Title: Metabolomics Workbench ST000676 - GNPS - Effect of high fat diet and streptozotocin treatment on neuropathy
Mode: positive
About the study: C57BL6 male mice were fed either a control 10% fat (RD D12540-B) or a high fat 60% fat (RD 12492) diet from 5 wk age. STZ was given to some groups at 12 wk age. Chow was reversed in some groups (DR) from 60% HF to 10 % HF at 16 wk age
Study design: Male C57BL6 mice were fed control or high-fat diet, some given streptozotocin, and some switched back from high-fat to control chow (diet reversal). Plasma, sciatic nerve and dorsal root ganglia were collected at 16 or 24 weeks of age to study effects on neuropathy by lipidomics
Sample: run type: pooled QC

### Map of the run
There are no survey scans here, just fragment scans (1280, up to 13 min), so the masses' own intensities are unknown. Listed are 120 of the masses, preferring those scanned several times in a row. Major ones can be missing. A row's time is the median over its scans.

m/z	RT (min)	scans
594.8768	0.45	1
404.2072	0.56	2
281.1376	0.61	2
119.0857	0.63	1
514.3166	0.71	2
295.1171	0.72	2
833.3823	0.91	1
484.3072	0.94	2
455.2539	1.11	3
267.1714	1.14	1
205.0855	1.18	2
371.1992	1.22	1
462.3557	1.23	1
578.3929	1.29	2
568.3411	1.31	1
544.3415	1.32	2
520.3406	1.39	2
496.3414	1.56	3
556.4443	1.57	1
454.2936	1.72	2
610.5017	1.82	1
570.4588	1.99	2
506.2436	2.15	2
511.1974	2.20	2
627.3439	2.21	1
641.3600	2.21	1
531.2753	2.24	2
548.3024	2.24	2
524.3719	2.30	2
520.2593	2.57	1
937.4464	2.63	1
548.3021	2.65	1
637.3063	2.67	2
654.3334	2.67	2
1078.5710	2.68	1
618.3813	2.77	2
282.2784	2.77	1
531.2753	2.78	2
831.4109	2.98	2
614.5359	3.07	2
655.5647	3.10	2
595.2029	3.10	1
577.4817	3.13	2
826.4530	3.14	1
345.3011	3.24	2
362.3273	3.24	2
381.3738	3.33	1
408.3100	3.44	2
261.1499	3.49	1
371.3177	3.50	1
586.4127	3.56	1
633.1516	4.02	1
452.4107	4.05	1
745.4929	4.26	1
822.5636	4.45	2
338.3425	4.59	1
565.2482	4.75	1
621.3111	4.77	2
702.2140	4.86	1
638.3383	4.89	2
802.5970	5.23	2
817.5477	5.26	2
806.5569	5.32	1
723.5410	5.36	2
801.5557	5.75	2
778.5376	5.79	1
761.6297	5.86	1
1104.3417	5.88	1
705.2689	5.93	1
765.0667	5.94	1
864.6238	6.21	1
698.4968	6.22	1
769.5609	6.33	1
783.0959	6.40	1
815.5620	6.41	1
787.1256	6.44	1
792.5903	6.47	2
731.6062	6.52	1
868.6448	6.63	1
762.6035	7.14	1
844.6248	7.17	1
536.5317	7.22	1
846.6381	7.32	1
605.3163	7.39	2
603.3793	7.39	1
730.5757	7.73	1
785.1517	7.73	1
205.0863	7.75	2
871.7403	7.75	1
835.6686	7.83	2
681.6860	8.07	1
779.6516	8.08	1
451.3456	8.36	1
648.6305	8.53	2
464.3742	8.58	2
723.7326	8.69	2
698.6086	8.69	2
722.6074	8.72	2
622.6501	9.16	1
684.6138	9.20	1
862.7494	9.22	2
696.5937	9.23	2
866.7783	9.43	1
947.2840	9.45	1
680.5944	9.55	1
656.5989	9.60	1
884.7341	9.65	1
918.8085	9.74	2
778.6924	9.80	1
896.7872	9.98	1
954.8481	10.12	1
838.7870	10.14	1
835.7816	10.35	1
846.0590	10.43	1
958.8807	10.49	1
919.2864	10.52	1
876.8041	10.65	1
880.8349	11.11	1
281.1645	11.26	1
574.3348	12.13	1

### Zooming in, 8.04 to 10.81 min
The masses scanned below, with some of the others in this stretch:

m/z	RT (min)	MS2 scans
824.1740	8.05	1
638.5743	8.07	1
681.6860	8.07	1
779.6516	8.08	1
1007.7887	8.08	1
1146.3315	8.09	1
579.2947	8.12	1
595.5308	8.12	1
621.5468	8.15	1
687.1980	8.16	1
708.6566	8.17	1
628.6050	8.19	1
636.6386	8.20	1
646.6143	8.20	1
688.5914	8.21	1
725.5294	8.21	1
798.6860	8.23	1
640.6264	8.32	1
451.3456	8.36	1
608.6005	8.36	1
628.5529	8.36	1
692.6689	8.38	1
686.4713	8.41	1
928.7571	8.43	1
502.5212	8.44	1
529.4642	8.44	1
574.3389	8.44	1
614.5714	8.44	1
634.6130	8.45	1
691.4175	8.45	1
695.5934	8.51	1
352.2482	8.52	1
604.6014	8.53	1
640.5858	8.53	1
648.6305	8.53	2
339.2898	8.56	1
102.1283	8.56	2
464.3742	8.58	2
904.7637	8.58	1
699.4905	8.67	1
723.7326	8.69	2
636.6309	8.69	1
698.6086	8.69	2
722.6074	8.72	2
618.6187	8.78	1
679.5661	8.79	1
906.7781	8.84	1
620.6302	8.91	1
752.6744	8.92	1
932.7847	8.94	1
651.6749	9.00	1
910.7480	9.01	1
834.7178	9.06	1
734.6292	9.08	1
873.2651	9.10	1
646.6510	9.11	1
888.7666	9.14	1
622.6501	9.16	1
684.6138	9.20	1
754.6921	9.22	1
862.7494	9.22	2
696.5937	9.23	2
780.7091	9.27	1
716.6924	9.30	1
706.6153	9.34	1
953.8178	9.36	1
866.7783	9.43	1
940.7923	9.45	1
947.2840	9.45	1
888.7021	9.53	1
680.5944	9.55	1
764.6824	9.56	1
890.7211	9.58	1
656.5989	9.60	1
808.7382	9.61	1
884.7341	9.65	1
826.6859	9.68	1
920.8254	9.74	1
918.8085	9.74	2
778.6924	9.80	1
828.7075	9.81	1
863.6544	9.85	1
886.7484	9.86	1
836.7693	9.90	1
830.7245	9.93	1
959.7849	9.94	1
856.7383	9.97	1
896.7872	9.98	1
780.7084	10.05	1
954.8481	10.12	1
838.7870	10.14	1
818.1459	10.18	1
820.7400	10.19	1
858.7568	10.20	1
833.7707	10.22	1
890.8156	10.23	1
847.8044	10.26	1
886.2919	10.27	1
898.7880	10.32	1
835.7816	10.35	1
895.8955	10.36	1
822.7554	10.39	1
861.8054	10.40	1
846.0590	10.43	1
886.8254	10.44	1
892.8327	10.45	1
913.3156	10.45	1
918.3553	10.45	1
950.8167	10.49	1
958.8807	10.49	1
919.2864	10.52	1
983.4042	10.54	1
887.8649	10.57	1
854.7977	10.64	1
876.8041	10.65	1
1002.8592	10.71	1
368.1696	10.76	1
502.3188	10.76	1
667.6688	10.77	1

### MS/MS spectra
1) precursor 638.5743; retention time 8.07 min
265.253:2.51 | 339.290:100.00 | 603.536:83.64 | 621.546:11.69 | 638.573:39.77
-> [M+NH4]+ of DG 18:1_18:1, C39H72O5 (rule-based lipid annotation).
Annotated peaks:
- 638.573: C39H76NO5+ (precursor)
- 621.546: C39H73O5+ loss of NH3
- 603.536: C39H71O4+ loss of H2O + NH3
- 339.290: C21H39O3+

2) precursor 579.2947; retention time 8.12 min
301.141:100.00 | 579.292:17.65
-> Ion formula probably C32H44NaO8+. (p = 0.76).
Annotated peaks:
- 579.292: C32H44NaO8+ (precursor)
- 301.141: C16H22NaO4+

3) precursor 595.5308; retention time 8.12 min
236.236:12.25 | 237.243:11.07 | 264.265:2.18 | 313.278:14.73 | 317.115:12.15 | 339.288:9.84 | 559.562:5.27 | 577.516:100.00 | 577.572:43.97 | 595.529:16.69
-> C37H71O5+; most likely C37H70O5 as [M+H]+. No structure assigned. (p = 1.00). Class: Glycerolipids.
Annotated peaks:
- 595.529: C37H71O5+ (precursor)
- 577.516: C37H69O4+ loss of H2O
- 339.288: C21H39O3+

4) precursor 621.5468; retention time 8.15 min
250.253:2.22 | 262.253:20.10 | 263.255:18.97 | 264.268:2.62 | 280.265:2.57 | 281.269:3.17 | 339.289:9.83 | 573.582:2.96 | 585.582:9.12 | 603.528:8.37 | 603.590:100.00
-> Comes out with scan 1, and the two masses fit one molecule, C39H72O5, as [M+NH4]+ there and [M+H]+ here. So this ion is probably C39H73O5+.

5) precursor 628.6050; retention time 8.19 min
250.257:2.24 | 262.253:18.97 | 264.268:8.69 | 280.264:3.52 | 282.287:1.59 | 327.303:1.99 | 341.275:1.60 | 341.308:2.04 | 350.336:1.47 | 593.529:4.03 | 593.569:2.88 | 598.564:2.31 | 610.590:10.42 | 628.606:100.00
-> The ion is C42H78NO2+. (p = 0.92).
Annotated peaks:
- 628.606: C42H78NO2+ (precursor)
- 610.590: C42H76NO+ loss of H2O
- 593.569: C42H73O+ loss of H2O + NH3
- 341.308: C24H39N+•
- 327.303: C24H39+
- 280.264: C18H34NO+
- 264.268: C18H34N+
- 262.253: C18H32N+

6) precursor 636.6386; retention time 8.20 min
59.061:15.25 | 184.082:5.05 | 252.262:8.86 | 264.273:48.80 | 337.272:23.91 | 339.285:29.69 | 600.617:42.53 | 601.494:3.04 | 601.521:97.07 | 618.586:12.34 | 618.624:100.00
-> Losses from the precursor: H2O to 618.624, 2 H2O to 600.617.

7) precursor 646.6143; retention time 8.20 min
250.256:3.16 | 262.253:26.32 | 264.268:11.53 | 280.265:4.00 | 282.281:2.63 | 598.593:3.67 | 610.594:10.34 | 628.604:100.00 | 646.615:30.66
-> C42H80NO3+; most likely C42H79NO3 as [M+H]+. No structure assigned. (p = 0.99).
Annotated peaks:
- 646.615: C42H80NO3+ (precursor)
- 628.604: C42H78NO2+ loss of H2O
- 610.594: C42H76NO+ loss of 2 H2O
- 280.265: C18H34NO+
- 264.268: C18H34N+
- 262.253: C18H32N+

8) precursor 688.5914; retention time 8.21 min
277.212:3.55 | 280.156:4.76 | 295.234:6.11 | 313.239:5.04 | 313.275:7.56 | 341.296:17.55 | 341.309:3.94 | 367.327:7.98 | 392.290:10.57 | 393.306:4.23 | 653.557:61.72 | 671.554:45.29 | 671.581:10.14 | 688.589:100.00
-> The ion is C43H78NO5+. A better scan would help confirm this.

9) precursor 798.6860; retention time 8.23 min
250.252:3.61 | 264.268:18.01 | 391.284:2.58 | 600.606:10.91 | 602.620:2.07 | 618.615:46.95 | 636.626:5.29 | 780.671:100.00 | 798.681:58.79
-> C47H92NO8+; most likely C47H91NO8 as [M+H]+. No structure assigned. (p = 1.00). Class: Sphingolipids.
Annotated peaks:
- 798.681: C47H92NO8+ (precursor)
- 780.671: C47H90NO7+ loss of H2O
- 636.626: C41H82NO3+ loss of C6H10O5
- 618.615: C41H80NO2+ loss of C6H12O6
- 600.606: C41H78NO+ loss of C6H14O7
- 264.268: C18H34N+

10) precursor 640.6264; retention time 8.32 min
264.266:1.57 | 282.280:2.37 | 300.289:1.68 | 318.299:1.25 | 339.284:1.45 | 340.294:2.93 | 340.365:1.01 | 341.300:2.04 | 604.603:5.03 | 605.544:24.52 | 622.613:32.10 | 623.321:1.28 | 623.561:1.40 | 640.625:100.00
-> Tentatively the lipid Cer 40:0;O3 (C40H81NO4, [M+H]+). (p = 0.66).
Annotated peaks:
- 640.625: C40H82NO4+ (precursor)
- 622.613: C40H80NO3+ loss of H2O
- 604.603: C40H78NO2+ loss of 2 H2O
- 300.289: C18H38NO2+
- 282.280: C18H36NO+

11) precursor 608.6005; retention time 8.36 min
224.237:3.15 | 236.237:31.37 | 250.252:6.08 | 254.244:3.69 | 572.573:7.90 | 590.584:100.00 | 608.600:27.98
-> Tentatively the lipid Cer 39:1;O2 (C39H77NO3, [M+H]+). (p = 0.62).
Annotated peaks:
- 608.600: C39H78NO3+ (precursor)
- 590.584: C39H76NO2+ loss of H2O
- 572.573: C39H74NO+ loss of 2 H2O
- 250.252: C17H32N+
- 236.237: C16H30N+

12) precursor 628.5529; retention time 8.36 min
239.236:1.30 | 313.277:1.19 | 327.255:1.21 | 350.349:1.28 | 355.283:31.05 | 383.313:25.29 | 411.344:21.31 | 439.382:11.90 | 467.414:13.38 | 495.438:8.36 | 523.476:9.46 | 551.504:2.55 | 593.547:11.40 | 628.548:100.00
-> The ion is C37H74NO6+. (p = 1.00). Class: Glycerolipids.
Annotated peaks:
- 628.548: C37H74NO6+ (precursor)
- 551.504: C35H67O4+ loss of C2H7NO2
- 523.476: C36H61NO+•
- 495.438: C31H59O4+ loss of C6H15NO2
- 411.344: C25H47O4+
- 383.313: C23H43O4+
- 355.283: C21H39O4+
- 239.236: C16H31O+

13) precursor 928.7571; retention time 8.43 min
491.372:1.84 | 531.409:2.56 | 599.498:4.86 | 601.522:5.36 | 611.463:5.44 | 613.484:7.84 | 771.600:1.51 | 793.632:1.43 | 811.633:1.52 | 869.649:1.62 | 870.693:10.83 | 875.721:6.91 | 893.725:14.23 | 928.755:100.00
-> Ion formula probably C57H102NO8+. (p = 0.90).
Annotated peaks:
- 928.755: C57H102NO8+ (precursor)
- 893.725: C57H97O7+ loss of H2O + NH3
- 875.721: C53H97NO8+•
- 870.693: C54H94O8+•
- 811.633: C50H85NO7+•
- 771.600: C47H81NO7+•
- 613.484: C39H65O5+
- 611.463: C39H63O5+
- 601.522: C39H69O4+
- 491.372: C30H51O5+

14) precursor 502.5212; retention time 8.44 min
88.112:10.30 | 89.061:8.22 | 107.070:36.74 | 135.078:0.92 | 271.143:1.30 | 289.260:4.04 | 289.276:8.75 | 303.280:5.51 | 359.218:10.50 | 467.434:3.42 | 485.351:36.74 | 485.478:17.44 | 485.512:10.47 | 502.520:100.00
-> Small ions: 107.070 C4H11O3+, 88.112 C5H14N+.

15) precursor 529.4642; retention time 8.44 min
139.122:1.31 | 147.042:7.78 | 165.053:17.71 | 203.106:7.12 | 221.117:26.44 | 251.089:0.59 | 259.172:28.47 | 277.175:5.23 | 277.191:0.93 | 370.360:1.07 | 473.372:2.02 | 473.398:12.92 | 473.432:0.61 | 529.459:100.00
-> The ion is C35H61O3+. (p = 1.00).
Annotated peaks:
- 529.459: C35H61O3+ (precursor)
- 473.398: C31H53O3+ loss of C4H8
- 221.117: C13H17O3+
- 203.106: C13H15O2+
- 165.053: C9H9O3+

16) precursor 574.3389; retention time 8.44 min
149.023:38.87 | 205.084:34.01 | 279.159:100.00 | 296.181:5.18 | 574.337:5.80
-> Tentatively Dibutyl phthalate, CCCCOC(=O)c1ccccc1C(=O)OCCCC or a related isomer (C16H22O4, [2M+NH4]+). This ion alone may not settle the call. (p = 0.67).
Annotated peaks:
- 574.337: C32H48NO8+ (precursor)
- 279.159: C16H23O4+
- 149.023: C8H5O3+

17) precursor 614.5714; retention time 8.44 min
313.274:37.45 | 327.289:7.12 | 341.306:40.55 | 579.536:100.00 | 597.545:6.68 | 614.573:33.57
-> [M+NH4]+ of DG 16:0_18:0, C37H72O5 (rule-based lipid annotation). Branching and the place of the chain on the backbone are not determined.
Annotated peaks:
- 614.573: C37H76NO5+ (precursor)
- 597.545: C37H73O5+ loss of NH3
- 579.536: C37H71O4+ loss of H2O + NH3
- 341.306: C21H41O3+
- 327.289: C20H39O3+
- 313.274: C19H37O3+

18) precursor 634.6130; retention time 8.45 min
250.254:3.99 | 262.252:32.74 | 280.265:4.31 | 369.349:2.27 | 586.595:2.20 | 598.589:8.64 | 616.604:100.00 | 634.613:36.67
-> C41H80NO3+; most likely C41H79NO3 as [M+H]+. No structure assigned. (p = 0.99).
Annotated peaks:
- 634.613: C41H80NO3+ (precursor)
- 616.604: C41H78NO2+ loss of H2O
- 598.589: C41H76NO+ loss of 2 H2O
- 280.265: C18H34NO+
- 262.252: C18H32N+

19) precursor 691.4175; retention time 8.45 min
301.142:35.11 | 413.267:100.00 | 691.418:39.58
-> The ion is C40H60NaO8+. A better scan would help confirm this. (p = 0.92)

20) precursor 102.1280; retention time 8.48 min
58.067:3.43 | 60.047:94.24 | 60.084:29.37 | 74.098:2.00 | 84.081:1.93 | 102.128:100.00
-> Ion formula probably C6H16N+. Some main peaks are unassigned, so the spectrum may be mixed.

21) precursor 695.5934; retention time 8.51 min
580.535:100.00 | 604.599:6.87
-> Ion formula probably C41H79N2O6+. This ion alone may not settle the call. (p = 0.81).
Annotated peaks:
- 604.599: C40H78NO2+ loss of CHNO4
- 580.535: C39H68N2O+•

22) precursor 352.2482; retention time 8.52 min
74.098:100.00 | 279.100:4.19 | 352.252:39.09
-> Ion formula probably C20H34NO4+. A better scan would help confirm this.

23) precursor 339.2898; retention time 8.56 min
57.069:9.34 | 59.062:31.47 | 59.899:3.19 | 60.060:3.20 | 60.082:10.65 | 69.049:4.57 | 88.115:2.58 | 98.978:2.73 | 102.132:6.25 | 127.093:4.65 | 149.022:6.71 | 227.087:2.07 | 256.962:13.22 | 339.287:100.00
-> Small ions: 60.082 C3H10N+, 57.069 C4H9+.

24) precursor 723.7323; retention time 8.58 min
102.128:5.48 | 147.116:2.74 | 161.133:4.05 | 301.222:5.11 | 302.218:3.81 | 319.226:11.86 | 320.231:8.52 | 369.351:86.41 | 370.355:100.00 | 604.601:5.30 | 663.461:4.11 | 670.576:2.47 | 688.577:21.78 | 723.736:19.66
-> Small ions: 102.128 C6H16N+. Ranked ion formulas (unconfirmed): C46H95N2O3+, score 0.18.

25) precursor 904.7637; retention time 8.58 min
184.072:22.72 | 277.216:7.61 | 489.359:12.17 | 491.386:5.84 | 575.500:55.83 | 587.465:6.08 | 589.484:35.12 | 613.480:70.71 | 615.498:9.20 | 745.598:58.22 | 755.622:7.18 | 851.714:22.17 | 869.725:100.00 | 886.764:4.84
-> C55H102NO8+; most likely C55H98O8 as [M+NH4]+. No structure assigned. (p = 0.97). Class: Glycerolipids.
Annotated peaks:
- 869.725: C55H97O7+ loss of H2O + NH3
- 851.714: C55H95O6+ loss of 2 H2O + NH3
- 745.598: C46H81O7+ loss of C9H21NO
- 615.498: C39H67O5+
- 589.484: C37H65O5+
- 587.465: C37H63O5+
- 575.500: C37H67O4+
- 491.386: C34H51O2+
- 489.359: C30H49O5+
- 277.216: C18H29O2+

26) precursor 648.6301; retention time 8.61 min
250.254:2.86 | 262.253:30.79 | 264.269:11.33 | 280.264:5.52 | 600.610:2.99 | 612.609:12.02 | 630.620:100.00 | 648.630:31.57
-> The ion is C42H82NO3+. (p = 1.00). Class: Sphingolipids.
Annotated peaks:
- 648.630: C42H82NO3+ (precursor)
- 630.620: C42H80NO2+ loss of H2O
- 612.609: C42H78NO+ loss of 2 H2O
- 280.264: C18H34NO+
- 264.269: C18H34N+
- 262.253: C18H32N+

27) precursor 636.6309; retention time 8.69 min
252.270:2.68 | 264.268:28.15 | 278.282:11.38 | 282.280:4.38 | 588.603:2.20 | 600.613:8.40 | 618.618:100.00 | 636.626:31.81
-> C41H82NO3+; most likely C41H81NO3 as [M+H]+. No structure assigned. (p = 0.99). Class: Sphingolipids.
Annotated peaks:
- 636.626: C41H82NO3+ (precursor)
- 618.618: C41H80NO2+ loss of H2O
- 282.280: C18H36NO+
- 264.268: C18H34N+

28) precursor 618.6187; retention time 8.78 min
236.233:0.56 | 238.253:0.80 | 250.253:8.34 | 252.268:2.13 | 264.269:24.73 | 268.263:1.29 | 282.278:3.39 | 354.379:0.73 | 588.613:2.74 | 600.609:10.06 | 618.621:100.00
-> Fragments are those of a ceramide. Mass fits Cer 41:1;O2, C41H81NO3, as [M+H-H2O]+. Only the total of carbons and double bonds is known.
Annotated peaks:
- 618.621: C41H80NO2+ (precursor)
- 600.609: C41H78NO+ loss of H2O
- 282.278: C18H36NO+
- 268.263: C17H34NO+
- 264.269: C18H34N+
- 252.268: C17H34N+
- 250.253: C17H32N+

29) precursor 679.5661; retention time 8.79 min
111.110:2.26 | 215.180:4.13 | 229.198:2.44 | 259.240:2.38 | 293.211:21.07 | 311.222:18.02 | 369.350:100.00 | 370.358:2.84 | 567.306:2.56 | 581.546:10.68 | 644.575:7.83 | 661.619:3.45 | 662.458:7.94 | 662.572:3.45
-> The ion is C45H75O4+. (p = 0.98). Class: Steroids and steroid derivatives.
Annotated peaks:
- 369.350: C27H45+
- 311.222: C18H31O4+
- 293.211: C18H29O3+
- 215.180: C16H23+

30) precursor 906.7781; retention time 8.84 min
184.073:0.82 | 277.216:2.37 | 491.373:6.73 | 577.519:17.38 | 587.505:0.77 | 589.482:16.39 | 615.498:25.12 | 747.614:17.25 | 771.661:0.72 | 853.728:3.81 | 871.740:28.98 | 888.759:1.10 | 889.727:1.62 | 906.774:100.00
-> Ion formula probably C55H104NO8+.
Annotated peaks:
- 906.774: C55H104NO8+ (precursor)
- 871.740: C55H99O7+ loss of H2O + NH3
- 853.728: C55H97O6+ loss of 2 H2O + NH3
- 747.614: C46H83O7+ loss of C9H21NO
- 589.482: C37H65O5+
- 577.519: C37H69O4+
- 491.373: C30H51O5+
- 277.216: C18H29O2+

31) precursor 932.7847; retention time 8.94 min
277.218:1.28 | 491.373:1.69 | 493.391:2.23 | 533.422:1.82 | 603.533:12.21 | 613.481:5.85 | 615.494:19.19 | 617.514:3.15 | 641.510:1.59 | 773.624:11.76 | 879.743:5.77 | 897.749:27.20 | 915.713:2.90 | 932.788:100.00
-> Ion formula probably C57H106NO8+.
Annotated peaks:
- 932.788: C57H106NO8+ (precursor)
- 897.749: C57H101O7+ loss of H2O + NH3
- 879.743: C57H99O6+ loss of 2 H2O + NH3
- 773.624: C48H85O7+ loss of C9H21NO
- 617.514: C39H69O5+
- 615.494: C39H67O5+
- 603.533: C39H71O4+
- 533.422: C33H57O5+
- 491.373: C30H51O5+

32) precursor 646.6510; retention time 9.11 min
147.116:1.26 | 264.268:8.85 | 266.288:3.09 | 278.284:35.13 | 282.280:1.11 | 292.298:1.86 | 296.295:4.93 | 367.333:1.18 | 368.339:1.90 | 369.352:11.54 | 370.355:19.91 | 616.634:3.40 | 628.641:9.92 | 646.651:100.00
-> C43H84NO2+; most likely C43H85NO3 as [M+H-H2O]+. No structure assigned. (p = 0.97). Class: Sphingolipids.
Annotated peaks:
- 646.651: C43H84NO2+ (precursor)
- 628.641: C43H82NO+ loss of H2O
- 296.295: C19H38NO+
- 292.298: C20H38N+
- 278.284: C19H36N+
- 264.268: C18H34N+

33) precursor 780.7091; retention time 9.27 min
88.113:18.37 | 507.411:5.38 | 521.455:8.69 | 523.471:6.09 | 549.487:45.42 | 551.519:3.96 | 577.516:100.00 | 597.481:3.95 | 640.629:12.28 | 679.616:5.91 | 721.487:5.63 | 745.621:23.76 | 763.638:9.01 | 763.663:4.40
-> Ion formula probably C48H94NO6+.
Annotated peaks:
- 577.516: C37H69O4+
- 549.487: C35H65O4+
- 523.471: C33H63O4+
- 521.455: C33H61O4+

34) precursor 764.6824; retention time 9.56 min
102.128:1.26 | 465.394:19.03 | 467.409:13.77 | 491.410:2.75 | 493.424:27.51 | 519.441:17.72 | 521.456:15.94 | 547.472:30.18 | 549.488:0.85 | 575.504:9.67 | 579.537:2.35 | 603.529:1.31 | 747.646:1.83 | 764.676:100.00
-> Level 3: C47H86O6 | [M+NH4]+ | TG 44:2 or isomer. Compound class: triacylglycerol.
Annotated peaks:
- 764.676: C47H90NO6+ (precursor)
- 575.504: C37H67O4+ loss of C10H23NO2
- 549.488: C35H65O4+
- 547.472: C35H63O4+
- 521.456: C33H61O4+
- 519.441: C33H59O4+
- 493.424: C31H57O4+
- 491.410: C31H55O4+
- 467.409: C29H55O4+
- 465.394: C29H53O4+

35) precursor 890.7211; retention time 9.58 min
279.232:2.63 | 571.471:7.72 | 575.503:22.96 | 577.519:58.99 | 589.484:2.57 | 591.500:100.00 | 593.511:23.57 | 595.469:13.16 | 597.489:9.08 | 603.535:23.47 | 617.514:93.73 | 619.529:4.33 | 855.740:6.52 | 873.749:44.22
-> Ion formula probably C57H96NO6+.
Annotated peaks:
- 619.529: C39H71O5+
- 617.514: C39H69O5+
- 603.535: C39H71O4+
- 597.489: C39H65O4+
- 595.469: C39H63O4+
- 593.511: C37H69O5+
- 591.500: C37H67O5+
- 577.519: C37H69O4+
- 575.503: C37H67O4+
- 571.471: C37H63O4+

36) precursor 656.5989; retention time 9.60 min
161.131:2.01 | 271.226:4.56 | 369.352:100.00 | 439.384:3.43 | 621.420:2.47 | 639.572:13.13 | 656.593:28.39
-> Ion formula probably C43H78NO3+. (p = 0.80). Class: Steroids and steroid derivatives.
Annotated peaks:
- 656.593: C43H78NO3+ (precursor)
- 639.572: C43H75O3+ loss of NH3
- 369.352: C27H45+
- 271.226: C16H31O3+

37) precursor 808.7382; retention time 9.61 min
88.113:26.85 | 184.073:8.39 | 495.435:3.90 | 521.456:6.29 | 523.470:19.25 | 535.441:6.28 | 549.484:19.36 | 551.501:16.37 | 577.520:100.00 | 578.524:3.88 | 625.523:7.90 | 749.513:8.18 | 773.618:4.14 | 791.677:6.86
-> The ion is C50H98NO6+. (p = 0.96). Class: Glycerolipids.
Annotated peaks:
- 577.520: C37H69O4+
- 551.501: C35H67O4+
- 549.484: C35H65O4+
- 523.470: C33H63O4+
- 521.456: C33H61O4+

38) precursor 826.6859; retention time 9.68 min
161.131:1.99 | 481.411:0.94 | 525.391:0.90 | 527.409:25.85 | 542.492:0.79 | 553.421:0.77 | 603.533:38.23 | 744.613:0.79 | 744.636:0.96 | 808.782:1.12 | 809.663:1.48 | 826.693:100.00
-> Ion formula probably C52H92NO6+.
Annotated peaks:
- 826.693: C52H92NO6+ (precursor)
- 603.533: C39H71O4+
- 527.409: C34H55O4+

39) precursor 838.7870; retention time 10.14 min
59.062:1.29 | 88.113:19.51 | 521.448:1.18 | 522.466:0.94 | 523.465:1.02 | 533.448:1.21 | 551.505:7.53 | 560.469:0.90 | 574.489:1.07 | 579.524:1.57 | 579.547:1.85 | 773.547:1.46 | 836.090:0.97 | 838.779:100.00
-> Ion formula probably C52H104NO6+. A better scan would help confirm this. (p = 0.72).
Annotated peaks:
- 838.779: C52H104NO6+ (precursor)
- 551.505: C35H67O4+

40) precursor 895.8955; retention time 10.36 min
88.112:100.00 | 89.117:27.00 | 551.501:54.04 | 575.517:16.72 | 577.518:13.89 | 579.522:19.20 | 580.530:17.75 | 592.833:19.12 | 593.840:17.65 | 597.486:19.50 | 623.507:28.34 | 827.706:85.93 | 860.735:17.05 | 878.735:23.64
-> Small ions: 88.112 C5H14N+.

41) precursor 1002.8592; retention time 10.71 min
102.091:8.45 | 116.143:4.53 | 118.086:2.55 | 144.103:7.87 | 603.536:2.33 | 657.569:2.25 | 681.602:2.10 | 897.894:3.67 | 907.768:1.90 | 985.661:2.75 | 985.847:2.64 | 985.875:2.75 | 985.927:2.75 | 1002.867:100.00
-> Small ions: 144.103 C7H14NO2+, 118.086 C5H12NO2+, 116.143 C7H18N+.

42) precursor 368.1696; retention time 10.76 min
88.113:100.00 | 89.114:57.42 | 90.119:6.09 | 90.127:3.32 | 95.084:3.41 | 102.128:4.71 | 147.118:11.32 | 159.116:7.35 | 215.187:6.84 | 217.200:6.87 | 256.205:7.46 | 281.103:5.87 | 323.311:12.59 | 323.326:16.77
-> Small ions: 159.116 C12H15+, 88.113 C5H14N+.

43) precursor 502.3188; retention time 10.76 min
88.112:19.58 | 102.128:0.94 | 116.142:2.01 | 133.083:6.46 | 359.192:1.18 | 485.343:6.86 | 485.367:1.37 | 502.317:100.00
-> Small ions: 116.142 C7H18N+, 88.112 C5H14N+.

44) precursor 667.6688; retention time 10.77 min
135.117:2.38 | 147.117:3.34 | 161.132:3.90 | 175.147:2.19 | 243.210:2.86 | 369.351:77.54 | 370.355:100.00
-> Ranked ion formulas (unconfirmed): C42H87N2O3+, score 0.12.

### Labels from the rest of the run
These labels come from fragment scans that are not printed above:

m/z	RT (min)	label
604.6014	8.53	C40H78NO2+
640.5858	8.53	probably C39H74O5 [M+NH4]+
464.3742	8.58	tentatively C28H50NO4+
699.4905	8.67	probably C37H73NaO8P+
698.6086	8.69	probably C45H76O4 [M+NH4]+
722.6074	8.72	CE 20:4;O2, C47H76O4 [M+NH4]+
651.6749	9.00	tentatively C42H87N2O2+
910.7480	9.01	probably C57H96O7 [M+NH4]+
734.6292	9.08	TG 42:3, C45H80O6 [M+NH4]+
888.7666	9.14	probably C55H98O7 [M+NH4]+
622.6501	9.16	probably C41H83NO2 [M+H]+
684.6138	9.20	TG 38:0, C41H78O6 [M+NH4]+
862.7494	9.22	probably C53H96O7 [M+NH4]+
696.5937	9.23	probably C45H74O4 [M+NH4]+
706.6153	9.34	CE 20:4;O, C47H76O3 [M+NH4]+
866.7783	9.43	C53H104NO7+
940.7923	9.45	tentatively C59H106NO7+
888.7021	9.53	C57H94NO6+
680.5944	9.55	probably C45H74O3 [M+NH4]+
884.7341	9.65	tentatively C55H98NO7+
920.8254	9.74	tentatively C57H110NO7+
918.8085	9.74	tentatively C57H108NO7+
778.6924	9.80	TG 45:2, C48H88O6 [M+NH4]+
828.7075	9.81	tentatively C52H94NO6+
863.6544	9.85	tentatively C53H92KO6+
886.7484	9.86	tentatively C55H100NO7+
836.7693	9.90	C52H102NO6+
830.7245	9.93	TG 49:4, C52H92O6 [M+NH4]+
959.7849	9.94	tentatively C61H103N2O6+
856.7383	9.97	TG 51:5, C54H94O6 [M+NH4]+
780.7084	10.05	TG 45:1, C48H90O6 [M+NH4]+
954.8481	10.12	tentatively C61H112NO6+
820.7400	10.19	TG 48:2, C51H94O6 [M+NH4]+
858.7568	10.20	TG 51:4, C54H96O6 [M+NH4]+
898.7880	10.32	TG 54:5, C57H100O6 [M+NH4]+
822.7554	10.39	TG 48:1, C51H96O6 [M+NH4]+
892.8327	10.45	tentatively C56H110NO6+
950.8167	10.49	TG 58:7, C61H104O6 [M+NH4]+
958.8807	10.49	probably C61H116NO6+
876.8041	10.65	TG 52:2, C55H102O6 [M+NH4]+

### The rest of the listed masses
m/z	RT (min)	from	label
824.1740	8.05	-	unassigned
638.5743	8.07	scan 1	DG 18:1_18:1, C39H72O5 [M+NH4]+
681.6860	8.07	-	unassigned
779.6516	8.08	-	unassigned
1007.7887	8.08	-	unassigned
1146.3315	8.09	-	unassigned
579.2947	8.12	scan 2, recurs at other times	tentatively C32H44NaO8+ (perhaps background, or a peak's tail)
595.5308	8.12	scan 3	probably C37H70O5 [M+H]+
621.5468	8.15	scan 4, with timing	probably [M+H]+ of the molecule that gives 638.5743 (DG 18:1_18:1)
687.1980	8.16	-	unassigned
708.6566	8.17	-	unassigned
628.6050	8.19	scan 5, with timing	probably [M+H-H2O]+ of the molecule that gives 646.6143 (C42H79NO3)
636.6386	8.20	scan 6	unassigned
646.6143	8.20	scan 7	probably C42H79NO3 [M+H]+
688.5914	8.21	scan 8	probably C43H78NO5+
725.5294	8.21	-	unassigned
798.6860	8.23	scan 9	probably C47H91NO8 [M+H]+
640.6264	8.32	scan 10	tentatively Cer 40:0;O3, C40H81NO4 [M+H]+
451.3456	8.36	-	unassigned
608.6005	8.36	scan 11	tentatively Cer 39:1;O2, C39H77NO3 [M+H]+
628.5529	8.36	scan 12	C37H74NO6+
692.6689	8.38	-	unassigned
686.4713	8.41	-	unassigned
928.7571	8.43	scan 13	tentatively C57H102NO8+
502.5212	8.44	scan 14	unassigned
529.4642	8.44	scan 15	C35H61O3+
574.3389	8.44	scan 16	tentatively Dibutyl phthalate or an isomer, C16H22O4 [2M+NH4]+, usually a lab contaminant
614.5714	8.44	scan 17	DG 16:0_18:0, C37H72O5 [M+NH4]+
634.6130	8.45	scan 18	probably C41H79NO3 [M+H]+
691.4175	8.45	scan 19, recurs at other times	probably C40H60NaO8+ (perhaps background, or a peak's tail)
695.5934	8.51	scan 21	tentatively C41H79N2O6+
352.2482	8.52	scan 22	tentatively C20H34NO4+
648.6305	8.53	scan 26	C42H82NO3+
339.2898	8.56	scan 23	unassigned
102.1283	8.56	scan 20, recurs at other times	tentatively C6H16N+ (the spectrum may be mixed) (perhaps background, or a peak's tail)
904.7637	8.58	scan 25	probably C55H98O8 [M+NH4]+
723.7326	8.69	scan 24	unassigned
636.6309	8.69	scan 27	probably C41H81NO3 [M+H]+
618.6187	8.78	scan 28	Cer 41:1;O2, C41H81NO3 [M+H-H2O]+
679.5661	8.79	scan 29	C45H75O4+
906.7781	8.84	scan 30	tentatively C55H104NO8+
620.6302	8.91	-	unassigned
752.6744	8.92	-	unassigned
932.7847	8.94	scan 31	tentatively C57H106NO8+
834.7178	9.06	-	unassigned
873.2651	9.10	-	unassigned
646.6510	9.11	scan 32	probably C43H85NO3 [M+H-H2O]+
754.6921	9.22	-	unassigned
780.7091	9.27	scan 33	tentatively C48H94NO6+
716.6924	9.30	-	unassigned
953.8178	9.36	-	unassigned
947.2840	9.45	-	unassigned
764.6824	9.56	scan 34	tentatively TG 44:2 or an isomer, C47H86O6 [M+NH4]+
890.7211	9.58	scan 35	tentatively C57H96NO6+
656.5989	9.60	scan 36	tentatively C43H78NO3+
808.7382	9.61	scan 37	C50H98NO6+
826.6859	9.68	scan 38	tentatively C52H92NO6+
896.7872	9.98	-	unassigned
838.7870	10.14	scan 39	tentatively C52H104NO6+
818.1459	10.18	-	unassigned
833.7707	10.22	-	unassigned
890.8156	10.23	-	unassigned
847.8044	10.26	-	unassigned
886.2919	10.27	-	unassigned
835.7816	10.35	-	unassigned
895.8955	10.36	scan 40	unassigned
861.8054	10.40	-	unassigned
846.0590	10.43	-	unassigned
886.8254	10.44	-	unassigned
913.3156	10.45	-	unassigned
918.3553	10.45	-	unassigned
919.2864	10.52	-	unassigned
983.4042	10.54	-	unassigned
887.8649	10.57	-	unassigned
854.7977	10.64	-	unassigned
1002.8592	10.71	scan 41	unassigned
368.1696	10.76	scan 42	unassigned
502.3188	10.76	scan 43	unassigned
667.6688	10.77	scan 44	unassigned

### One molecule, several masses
- At 8.07 min, 2 masses probably come from one molecule, DG 18:1_18:1 (C39H72O5): 638.5743 [M+NH4]+ and 621.5468 [M+H]+.
- At 8.20 min, 2 masses probably come from one molecule, C42H79NO3: 646.6143 [M+H]+ and 628.6050 [M+H-H2O]+.